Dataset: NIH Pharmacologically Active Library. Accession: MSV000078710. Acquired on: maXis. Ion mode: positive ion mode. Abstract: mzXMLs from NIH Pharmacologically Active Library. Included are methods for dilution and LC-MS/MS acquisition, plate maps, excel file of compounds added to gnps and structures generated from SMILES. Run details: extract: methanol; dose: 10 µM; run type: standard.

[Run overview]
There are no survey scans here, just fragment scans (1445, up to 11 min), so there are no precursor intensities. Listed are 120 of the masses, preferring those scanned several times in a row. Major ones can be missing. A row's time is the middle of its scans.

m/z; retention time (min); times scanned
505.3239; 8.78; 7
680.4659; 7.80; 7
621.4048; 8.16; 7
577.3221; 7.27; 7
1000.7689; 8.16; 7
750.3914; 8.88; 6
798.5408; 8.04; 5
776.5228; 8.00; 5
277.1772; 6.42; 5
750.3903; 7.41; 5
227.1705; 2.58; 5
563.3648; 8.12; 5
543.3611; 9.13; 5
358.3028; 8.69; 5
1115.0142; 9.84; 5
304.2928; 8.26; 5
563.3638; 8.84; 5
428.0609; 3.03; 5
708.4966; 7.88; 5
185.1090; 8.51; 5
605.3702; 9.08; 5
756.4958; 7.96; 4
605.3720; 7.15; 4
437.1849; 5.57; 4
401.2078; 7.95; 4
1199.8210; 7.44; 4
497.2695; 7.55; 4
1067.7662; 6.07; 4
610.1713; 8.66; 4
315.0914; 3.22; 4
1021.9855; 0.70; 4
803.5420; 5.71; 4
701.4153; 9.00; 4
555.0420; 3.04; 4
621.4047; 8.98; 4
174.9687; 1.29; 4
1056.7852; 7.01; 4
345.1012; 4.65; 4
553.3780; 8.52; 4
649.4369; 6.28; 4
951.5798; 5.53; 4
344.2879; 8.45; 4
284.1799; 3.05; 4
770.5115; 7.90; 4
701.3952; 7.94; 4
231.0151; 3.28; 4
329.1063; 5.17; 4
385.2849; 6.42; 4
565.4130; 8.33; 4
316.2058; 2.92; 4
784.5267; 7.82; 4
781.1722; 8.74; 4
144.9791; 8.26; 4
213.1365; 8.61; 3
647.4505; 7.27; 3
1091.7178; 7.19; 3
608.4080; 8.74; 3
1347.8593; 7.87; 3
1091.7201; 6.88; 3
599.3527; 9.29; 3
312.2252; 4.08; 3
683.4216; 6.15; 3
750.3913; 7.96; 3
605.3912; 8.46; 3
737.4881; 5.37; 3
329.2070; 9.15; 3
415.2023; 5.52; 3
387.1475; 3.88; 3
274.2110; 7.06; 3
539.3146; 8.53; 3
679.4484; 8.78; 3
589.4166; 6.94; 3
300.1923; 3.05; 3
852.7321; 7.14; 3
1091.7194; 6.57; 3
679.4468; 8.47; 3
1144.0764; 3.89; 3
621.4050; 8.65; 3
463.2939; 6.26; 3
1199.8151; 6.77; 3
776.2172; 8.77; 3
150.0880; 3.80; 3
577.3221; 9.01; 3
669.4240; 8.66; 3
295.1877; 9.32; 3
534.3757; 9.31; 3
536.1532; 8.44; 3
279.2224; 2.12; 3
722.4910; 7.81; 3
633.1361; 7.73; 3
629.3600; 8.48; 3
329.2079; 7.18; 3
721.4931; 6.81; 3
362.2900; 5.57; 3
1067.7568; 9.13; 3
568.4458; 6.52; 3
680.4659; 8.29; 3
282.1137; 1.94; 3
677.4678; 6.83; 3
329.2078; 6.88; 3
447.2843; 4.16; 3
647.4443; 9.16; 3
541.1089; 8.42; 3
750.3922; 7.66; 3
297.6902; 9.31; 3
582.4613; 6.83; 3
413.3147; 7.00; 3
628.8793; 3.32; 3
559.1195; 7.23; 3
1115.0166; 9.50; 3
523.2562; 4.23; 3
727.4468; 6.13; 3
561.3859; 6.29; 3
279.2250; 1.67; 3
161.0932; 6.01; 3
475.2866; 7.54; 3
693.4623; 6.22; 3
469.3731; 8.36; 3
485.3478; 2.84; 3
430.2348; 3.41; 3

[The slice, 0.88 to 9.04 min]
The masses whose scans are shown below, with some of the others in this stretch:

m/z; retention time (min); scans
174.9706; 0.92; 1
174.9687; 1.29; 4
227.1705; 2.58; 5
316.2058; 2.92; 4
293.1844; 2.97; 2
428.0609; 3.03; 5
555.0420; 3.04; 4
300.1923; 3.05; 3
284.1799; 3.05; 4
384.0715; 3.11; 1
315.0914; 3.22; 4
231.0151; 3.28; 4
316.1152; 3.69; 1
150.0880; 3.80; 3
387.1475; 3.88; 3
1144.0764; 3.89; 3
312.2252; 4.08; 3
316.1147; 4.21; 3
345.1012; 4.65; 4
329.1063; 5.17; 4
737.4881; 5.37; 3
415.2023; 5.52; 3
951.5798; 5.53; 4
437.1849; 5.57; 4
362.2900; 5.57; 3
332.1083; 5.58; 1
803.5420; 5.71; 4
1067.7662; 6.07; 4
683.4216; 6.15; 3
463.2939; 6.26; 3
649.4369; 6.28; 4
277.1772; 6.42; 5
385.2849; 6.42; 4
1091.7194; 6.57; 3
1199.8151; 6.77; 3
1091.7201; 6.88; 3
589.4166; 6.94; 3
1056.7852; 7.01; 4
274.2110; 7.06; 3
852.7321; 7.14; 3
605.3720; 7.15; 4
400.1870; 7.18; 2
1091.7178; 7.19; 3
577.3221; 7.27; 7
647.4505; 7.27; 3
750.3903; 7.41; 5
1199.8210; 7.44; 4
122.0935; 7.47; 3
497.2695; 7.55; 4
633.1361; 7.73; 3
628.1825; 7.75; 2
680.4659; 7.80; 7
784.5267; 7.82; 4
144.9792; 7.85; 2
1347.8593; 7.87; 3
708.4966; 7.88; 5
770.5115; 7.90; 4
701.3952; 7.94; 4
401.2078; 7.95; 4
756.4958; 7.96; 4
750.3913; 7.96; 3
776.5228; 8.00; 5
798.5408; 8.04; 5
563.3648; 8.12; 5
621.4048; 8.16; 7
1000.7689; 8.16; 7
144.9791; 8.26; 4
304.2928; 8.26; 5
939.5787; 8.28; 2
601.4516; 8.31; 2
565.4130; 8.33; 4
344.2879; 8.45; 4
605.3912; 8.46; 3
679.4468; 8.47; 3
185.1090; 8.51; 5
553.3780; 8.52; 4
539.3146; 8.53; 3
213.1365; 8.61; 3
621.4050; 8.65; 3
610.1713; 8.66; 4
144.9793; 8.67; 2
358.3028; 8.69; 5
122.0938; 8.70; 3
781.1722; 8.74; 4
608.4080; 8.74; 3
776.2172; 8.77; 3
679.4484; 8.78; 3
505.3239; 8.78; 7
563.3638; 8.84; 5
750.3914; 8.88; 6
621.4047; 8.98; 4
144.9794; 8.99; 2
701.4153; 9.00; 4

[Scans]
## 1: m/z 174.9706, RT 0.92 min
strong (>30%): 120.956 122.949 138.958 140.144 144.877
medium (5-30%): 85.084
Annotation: Likely inorganic or metal-containing ion. This scan alone may not settle the call.

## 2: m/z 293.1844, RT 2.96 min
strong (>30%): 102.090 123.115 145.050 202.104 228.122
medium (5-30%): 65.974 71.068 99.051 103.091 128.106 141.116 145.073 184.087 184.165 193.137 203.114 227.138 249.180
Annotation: Ion formula probably C16H25N2O3+. This scan alone may not settle the call. Some main peaks are unassigned, so the spectrum may be mixed.

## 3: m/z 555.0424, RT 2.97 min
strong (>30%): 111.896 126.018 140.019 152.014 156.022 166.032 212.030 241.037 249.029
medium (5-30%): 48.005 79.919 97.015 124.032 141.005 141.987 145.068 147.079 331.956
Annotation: Ion formula probably C19H19N6O8S3+.
Peaks: 126.018 C5H4NO3+ | 141.987 C3N3O4+ | 145.068 C7H13OS+ | 147.079 C10H11O+ | 156.022 C5H6N3OS+ | 166.032 C8H8NOS+
Chance of each structure for C19H18N6O8S3 [M+H]+: CON=C(C(=O)NC1C(=O)N2C(C(=O)[O-])=C(C[n+]3cccc(S(=O)(=O)O)c3)CSC12)c1csc(N)n1: 0.14 | something else: 0.86

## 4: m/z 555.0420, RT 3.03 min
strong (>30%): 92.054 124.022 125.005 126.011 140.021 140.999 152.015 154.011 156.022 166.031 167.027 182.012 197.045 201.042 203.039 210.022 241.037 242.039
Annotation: Ion formula probably C19H19N6O8S3+. Class: Lactams.
Peaks: 92.054 C3H10NS+ | 124.022 C6H6NS+ | 125.005 C6H5OS+ | 126.011 C4H4N3S+ | 152.015 C7H6NOS+ | 156.022 C5H6N3OS+ | 166.031 C8H8NOS+ | 167.027 C7H7N2OS+
Chance of each structure: CON=C(C(=O)NC1C(=O)N2C(C(=O)O)=C(CSC(=O)c3ccco3)C(=O)SC12)c1csc(N)n1 as [M+NH4]+: 0.15 | CON=C(C(=O)NC1C(=O)N2C(C(=O)[O-])=C(C[n+]3cccc(S(=O)(=O)O)c3)CSC12)c1csc(N)n1 as [M+H]+: 0.09 | something else: 0.76

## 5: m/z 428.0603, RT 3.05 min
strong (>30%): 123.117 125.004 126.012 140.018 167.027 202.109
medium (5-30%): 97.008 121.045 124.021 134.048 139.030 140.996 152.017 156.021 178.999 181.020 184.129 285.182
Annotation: Ion formula probably C16H18N3O7S2+.
Peaks: 124.021 C6H6NS+ | 126.012 C4H4N3S+ | 167.027 C7H7N2OS+
Chance of each structure for C16H17N3O7S2 [M+H]+: cefoxitin, COC1(NC(=O)Cc2cccs2)C(=O)N2C(C(=O)O)=C(COC(N)=O)CSC21: 0.10 | something else: 0.90

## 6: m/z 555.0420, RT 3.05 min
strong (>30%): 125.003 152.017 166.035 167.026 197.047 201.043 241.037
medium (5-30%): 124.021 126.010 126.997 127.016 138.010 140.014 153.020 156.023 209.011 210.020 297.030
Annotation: Ion C19H19N6O8S3+, likely [M+H]+ of C19H18N6O8S3; structure open. Class: Lactams.
Peaks: 124.021 C6H6NS+ | 126.010 C4H4N3S+ | 126.997 C4H3N2OS+ | 167.026 C7H7N2OS+
Chance of each structure: CON=C(C(=O)NC1C(=O)N2C(C(=O)O)=C(CSC(=O)c3ccco3)C(=O)SC12)c1csc(N)n1 as [M+NH4]+: 0.15 | CON=C(C(=O)NC1C(=O)N2C(C(=O)[O-])=C(C[n+]3cccc(S(=O)(=O)O)c3)CSC12)c1csc(N)n1 as [M+H]+: 0.11 | CON=C(C(=O)NC1C(=O)N2C(C(=O)O)=C(C[n+]3cccc(S(=O)(=O)O)c3)CSC12)c1csc(N)n1 as [M]+: 0.03 | something else: 0.71

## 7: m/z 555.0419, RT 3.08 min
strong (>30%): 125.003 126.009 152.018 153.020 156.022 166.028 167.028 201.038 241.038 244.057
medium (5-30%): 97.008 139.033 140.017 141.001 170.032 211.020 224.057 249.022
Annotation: Ion formula probably C19H19N6O8S3+. Class: Lactams.
Peaks: 156.022 C5H6N3OS+
Chance of each structure: CON=C(C(=O)NC1C(=O)N2C(C(=O)[O-])=C(C[n+]3cccc(S(=O)(=O)O)c3)CSC12)c1csc(N)n1 as [M+H]+: 0.15 | CON=C(C(=O)NC1C(=O)N2C(C(=O)O)=C(C[n+]3cccc(S(=O)(=O)O)c3)CSC12)c1csc(N)n1 as [M]+: 0.05 | something else: 0.80

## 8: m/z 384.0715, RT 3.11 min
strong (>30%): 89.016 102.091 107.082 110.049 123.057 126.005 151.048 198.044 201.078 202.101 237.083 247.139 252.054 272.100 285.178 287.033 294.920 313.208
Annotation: Ion formula C12H22N3O5S3+; adduct and structure open. This scan alone may not settle the call.
Peaks: 89.016 C2H5N2S+ | 102.091 C5H12NO+ | 107.082 C3H11N2O2+ | 123.057 C3H11N2OS+ | 126.005 C2H8NOS2+ | 198.044 C5H12NO5S+ | 202.101 C8H16N3OS+ | 252.054 C9H18NOS3+ | 287.033 C11H15N2OS3+

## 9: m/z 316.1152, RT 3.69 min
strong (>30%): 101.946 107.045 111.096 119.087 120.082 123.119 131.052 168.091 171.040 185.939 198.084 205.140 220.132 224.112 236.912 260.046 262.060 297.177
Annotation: Ion formula probably C19H19NNaS+. This ion alone may not settle the call. Some main peaks are unassigned, so the spectrum may be mixed.

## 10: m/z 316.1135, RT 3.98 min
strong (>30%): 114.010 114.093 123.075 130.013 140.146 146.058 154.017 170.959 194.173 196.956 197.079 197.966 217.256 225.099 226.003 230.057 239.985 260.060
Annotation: Ion formula probably C19H19NNaS+. This ion alone may not settle the call. Some main peaks are unassigned, so the spectrum may be mixed.

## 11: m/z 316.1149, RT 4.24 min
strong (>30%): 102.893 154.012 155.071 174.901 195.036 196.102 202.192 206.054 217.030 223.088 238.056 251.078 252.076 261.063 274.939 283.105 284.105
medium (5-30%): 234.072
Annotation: Ion formula probably C19H19NNaS+. This ion alone may not settle the call. Some main peaks are unassigned, so the spectrum may be mixed.

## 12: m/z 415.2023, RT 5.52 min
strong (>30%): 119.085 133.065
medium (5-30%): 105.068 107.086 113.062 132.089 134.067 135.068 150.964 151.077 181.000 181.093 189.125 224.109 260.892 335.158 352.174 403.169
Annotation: Ion formula probably C26H27N2O3+. This scan alone may not settle the call.
Peaks: 105.068 C8H9+ | 107.086 C8H11+ | 119.085 C9H11+ | 133.065 C9H9O+

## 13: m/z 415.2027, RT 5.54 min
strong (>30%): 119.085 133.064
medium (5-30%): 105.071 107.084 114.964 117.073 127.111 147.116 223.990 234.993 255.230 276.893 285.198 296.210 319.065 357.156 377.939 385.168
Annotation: Ion formula probably C26H27N2O3+. This scan alone may not settle the call.

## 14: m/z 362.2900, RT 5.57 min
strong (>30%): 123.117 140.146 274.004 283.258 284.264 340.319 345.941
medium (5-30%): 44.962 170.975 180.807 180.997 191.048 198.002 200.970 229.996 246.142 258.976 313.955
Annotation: Ion formula probably C19H40NO5+. This scan alone may not settle the call. Some main peaks are unassigned, so the spectrum may be mixed.

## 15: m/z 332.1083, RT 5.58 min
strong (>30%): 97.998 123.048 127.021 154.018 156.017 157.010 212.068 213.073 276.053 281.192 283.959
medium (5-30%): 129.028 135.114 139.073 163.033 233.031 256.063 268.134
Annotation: Ion formula probably C18H19ClNO3+. This scan alone may not settle the call. Some main peaks are unassigned, so the spectrum may be mixed.

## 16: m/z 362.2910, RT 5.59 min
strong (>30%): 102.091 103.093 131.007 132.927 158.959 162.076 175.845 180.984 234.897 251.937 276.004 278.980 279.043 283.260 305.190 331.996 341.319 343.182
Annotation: Ion formula probably C19H40NO5+. This scan alone may not settle the call. Some main peaks are unassigned, so the spectrum may be mixed.

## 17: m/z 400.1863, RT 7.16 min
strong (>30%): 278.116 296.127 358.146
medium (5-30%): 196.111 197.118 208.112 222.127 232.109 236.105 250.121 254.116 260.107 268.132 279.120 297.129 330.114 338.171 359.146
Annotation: Likely metal adduct ion.

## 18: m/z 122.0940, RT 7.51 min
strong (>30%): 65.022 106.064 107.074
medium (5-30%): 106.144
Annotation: Ion formula probably C6H13NNa+. Some main peaks are unassigned, so the spectrum may be mixed.

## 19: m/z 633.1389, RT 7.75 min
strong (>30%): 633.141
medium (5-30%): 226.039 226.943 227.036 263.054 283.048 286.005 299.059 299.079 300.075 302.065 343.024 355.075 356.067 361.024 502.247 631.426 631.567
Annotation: Ion formula probably C27H30NaO16+. This ion alone may not settle the call.
Peaks: 227.036 C6H11O9+ | 355.075 C17H16NaO7+ | 633.141 C27H30NaO16+ precursor

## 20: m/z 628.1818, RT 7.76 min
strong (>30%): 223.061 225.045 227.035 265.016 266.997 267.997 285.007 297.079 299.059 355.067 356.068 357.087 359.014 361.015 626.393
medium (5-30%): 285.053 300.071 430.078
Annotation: Ion formula probably C27H34NO16+. This scan alone may not settle the call.
Peaks: 223.061 C11H11O5+ | 227.035 C13H7O4+ | 265.016 C8H9O10+ | 266.997 C7H7O11+ | 285.007 C7H9O12+ | 297.079 C10H17O10+ | 299.059 C9H15O11+ | 300.071 C12H14NO8+ | 356.068 C7H18NO15+ | 361.015 C16H9O10+ | 430.078 C13H20NO15+

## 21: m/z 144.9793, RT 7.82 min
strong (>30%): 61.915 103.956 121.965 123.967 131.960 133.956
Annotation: Likely inorganic or metal-containing ion.

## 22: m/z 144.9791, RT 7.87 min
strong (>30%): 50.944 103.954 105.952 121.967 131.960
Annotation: Likely inorganic or metal-containing ion. This scan alone may not settle the call.

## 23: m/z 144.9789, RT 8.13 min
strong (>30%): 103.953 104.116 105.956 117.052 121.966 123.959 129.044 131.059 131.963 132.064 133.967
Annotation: Likely inorganic or metal-containing ion. This scan alone may not settle the call.

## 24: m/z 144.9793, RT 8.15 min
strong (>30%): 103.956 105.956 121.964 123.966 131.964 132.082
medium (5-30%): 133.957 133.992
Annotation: Likely inorganic or metal-containing ion.

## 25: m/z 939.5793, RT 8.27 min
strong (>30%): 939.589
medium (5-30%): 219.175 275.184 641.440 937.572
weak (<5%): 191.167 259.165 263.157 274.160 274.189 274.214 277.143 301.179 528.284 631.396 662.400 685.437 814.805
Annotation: Ion formula probably C56H86NaO6P2+. This ion alone may not settle the call.

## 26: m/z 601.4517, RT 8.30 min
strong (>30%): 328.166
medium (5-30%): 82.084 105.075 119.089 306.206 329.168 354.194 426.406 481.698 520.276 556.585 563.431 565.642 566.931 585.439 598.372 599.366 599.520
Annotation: Ion formula probably C33H62NO8+. What was isolated is the M+1 isotope of that ion.

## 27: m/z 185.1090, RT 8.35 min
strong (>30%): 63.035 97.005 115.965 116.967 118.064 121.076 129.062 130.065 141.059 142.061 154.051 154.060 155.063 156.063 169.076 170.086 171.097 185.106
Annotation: Ion formula probably C12H13N2+. This scan alone may not settle the call. Some main peaks are unassigned, so the spectrum may be mixed.

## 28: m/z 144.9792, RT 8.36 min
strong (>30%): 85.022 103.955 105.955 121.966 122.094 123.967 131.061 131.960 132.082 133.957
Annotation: Likely inorganic or metal-containing ion. This scan alone may not settle the call.

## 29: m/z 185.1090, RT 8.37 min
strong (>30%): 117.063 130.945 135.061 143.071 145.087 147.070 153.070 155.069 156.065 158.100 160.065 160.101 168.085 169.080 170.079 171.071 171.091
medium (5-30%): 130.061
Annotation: Ion formula probably C12H13N2+. This scan alone may not settle the call. Some main peaks are unassigned, so the spectrum may be mixed.

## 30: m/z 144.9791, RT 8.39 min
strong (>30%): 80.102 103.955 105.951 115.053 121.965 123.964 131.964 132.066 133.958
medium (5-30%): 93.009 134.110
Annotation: Likely inorganic or metal-containing ion.

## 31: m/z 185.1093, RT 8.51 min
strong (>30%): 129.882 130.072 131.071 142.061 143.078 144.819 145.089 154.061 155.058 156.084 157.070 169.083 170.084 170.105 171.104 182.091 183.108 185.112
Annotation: Ion formula probably C12H13N2+. This scan alone may not settle the call. Some main peaks are unassigned, so the spectrum may be mixed.

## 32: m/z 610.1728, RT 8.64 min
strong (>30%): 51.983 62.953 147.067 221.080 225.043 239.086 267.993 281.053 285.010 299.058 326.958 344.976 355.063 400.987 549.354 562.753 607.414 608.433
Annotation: Ion formula probably C27H32NO15+. This scan alone may not settle the call.
Peaks: 221.080 C12H13O4+ | 239.086 C19H11+ | 267.993 C6H6NO11+ | 355.063 C15H15O10+

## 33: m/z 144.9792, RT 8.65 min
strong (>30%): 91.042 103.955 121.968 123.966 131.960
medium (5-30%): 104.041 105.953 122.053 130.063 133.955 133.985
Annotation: Likely inorganic or metal-containing ion.

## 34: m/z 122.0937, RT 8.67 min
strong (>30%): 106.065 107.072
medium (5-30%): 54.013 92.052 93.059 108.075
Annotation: Ion C8H12N+, likely [M+H]+ of C8H11N; structure open.
Peaks: 106.065 C7H8N+ (CH4 lost)
Chance of each structure for C8H11N [M+H]+: N,N-Dimethylaniline, CN(C)c1ccccc1: 0.33 | 2,4,6-Trimethylpyridine, Cc1cc(C)nc(C)c1: 0.06 | something else: 0.61

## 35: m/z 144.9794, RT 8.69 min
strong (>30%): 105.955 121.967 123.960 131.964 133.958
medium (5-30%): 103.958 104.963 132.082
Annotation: Likely inorganic or metal-containing ion. This scan alone may not settle the call.

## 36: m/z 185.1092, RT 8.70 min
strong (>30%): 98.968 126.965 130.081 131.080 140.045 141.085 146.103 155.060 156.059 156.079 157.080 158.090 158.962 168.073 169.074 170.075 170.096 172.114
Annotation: Ion formula probably C12H13N2+. This scan alone may not settle the call. Some main peaks are unassigned, so the spectrum may be mixed.

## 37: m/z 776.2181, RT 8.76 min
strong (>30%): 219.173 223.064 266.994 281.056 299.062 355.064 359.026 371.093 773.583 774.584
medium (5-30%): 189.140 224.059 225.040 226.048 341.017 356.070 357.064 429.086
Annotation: Likely siloxane background ion. This scan alone may not settle the call.

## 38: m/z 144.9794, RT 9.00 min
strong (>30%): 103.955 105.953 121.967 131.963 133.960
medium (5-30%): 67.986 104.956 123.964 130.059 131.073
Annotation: Likely inorganic or metal-containing ion.

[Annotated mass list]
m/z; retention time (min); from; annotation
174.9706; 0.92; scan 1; probably an inorganic or metal-containing ion
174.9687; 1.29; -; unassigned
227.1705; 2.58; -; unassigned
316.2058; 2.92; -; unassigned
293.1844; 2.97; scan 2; tentatively C16H25N2O3+ (the spectrum may be mixed)
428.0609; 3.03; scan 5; tentatively C16H18N3O7S2+
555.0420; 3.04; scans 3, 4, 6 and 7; probably C19H18N6O8S3 [M+H]+
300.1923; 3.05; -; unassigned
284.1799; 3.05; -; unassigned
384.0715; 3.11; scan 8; probably C12H22N3O5S3+
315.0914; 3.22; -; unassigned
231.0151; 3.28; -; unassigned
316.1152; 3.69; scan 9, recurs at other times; tentatively C19H19NNaS+ (the spectrum may be mixed) (perhaps background, or a peak's tail)
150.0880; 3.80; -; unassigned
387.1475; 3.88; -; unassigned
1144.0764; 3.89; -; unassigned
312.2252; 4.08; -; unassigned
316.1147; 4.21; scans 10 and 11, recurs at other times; tentatively C19H19NNaS+ (the spectrum may be mixed) (perhaps background, or a peak's tail)
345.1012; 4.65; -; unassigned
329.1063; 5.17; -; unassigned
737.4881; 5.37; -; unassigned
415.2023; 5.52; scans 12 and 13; tentatively C26H27N2O3+
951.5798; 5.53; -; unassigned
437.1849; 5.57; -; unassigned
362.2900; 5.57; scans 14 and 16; tentatively C19H40NO5+ (the spectrum may be mixed)
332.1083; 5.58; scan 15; tentatively C18H19ClNO3+ (the spectrum may be mixed)
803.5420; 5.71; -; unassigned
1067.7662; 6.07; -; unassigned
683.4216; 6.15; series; likely a PEG-type polymer or detergent, one of a series 44.026 Da apart in neutral mass
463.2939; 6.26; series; likely a PEG-type polymer or detergent, one of a series 44.026 Da apart in neutral mass
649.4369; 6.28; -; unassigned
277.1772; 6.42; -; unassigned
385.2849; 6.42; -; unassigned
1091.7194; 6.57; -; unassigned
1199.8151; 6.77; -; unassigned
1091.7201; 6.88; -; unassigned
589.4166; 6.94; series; likely a PEG-type polymer or detergent, one of a series 44.026 Da apart in neutral mass
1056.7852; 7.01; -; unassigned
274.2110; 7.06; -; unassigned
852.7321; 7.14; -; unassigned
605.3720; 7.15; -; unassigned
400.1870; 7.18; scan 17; probably a metal adduct ion
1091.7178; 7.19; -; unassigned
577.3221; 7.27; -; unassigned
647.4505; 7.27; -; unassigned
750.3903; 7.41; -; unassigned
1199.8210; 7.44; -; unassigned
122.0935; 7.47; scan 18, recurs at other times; tentatively C6H13NNa+ (the spectrum may be mixed) (perhaps background, or a peak's tail)
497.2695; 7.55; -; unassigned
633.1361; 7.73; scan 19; tentatively C27H30NaO16+
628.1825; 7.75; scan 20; tentatively C27H34NO16+
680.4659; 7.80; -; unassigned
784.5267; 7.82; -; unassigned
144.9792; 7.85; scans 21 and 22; probably an inorganic or metal-containing ion
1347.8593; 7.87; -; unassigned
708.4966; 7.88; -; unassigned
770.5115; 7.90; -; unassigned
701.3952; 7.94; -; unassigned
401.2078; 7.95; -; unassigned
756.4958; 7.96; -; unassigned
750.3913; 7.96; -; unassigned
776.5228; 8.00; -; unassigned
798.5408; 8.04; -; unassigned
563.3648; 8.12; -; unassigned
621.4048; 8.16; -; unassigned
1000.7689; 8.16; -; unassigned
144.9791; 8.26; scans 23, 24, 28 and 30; probably an inorganic or metal-containing ion
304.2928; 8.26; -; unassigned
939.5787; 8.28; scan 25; tentatively C56H86NaO6P2+
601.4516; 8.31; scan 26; perhaps an isotope peak of C33H62NO8+, in a PEG-type series, so probably a contaminant
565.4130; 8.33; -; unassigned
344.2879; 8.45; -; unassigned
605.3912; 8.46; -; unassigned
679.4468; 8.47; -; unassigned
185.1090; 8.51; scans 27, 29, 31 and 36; tentatively C12H13N2+ (the spectrum may be mixed)
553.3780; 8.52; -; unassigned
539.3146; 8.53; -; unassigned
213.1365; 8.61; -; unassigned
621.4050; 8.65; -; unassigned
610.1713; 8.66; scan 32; tentatively C27H32NO15+
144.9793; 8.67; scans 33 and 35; probably an inorganic or metal-containing ion
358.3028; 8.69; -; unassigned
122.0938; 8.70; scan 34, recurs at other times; probably C8H11N [M+H]+ (perhaps background, or a peak's tail)
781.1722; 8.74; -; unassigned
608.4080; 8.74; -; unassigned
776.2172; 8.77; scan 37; probably a siloxane background ion
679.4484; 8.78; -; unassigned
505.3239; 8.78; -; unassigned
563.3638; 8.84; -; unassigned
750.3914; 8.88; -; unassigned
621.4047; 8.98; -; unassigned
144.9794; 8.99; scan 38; probably an inorganic or metal-containing ion
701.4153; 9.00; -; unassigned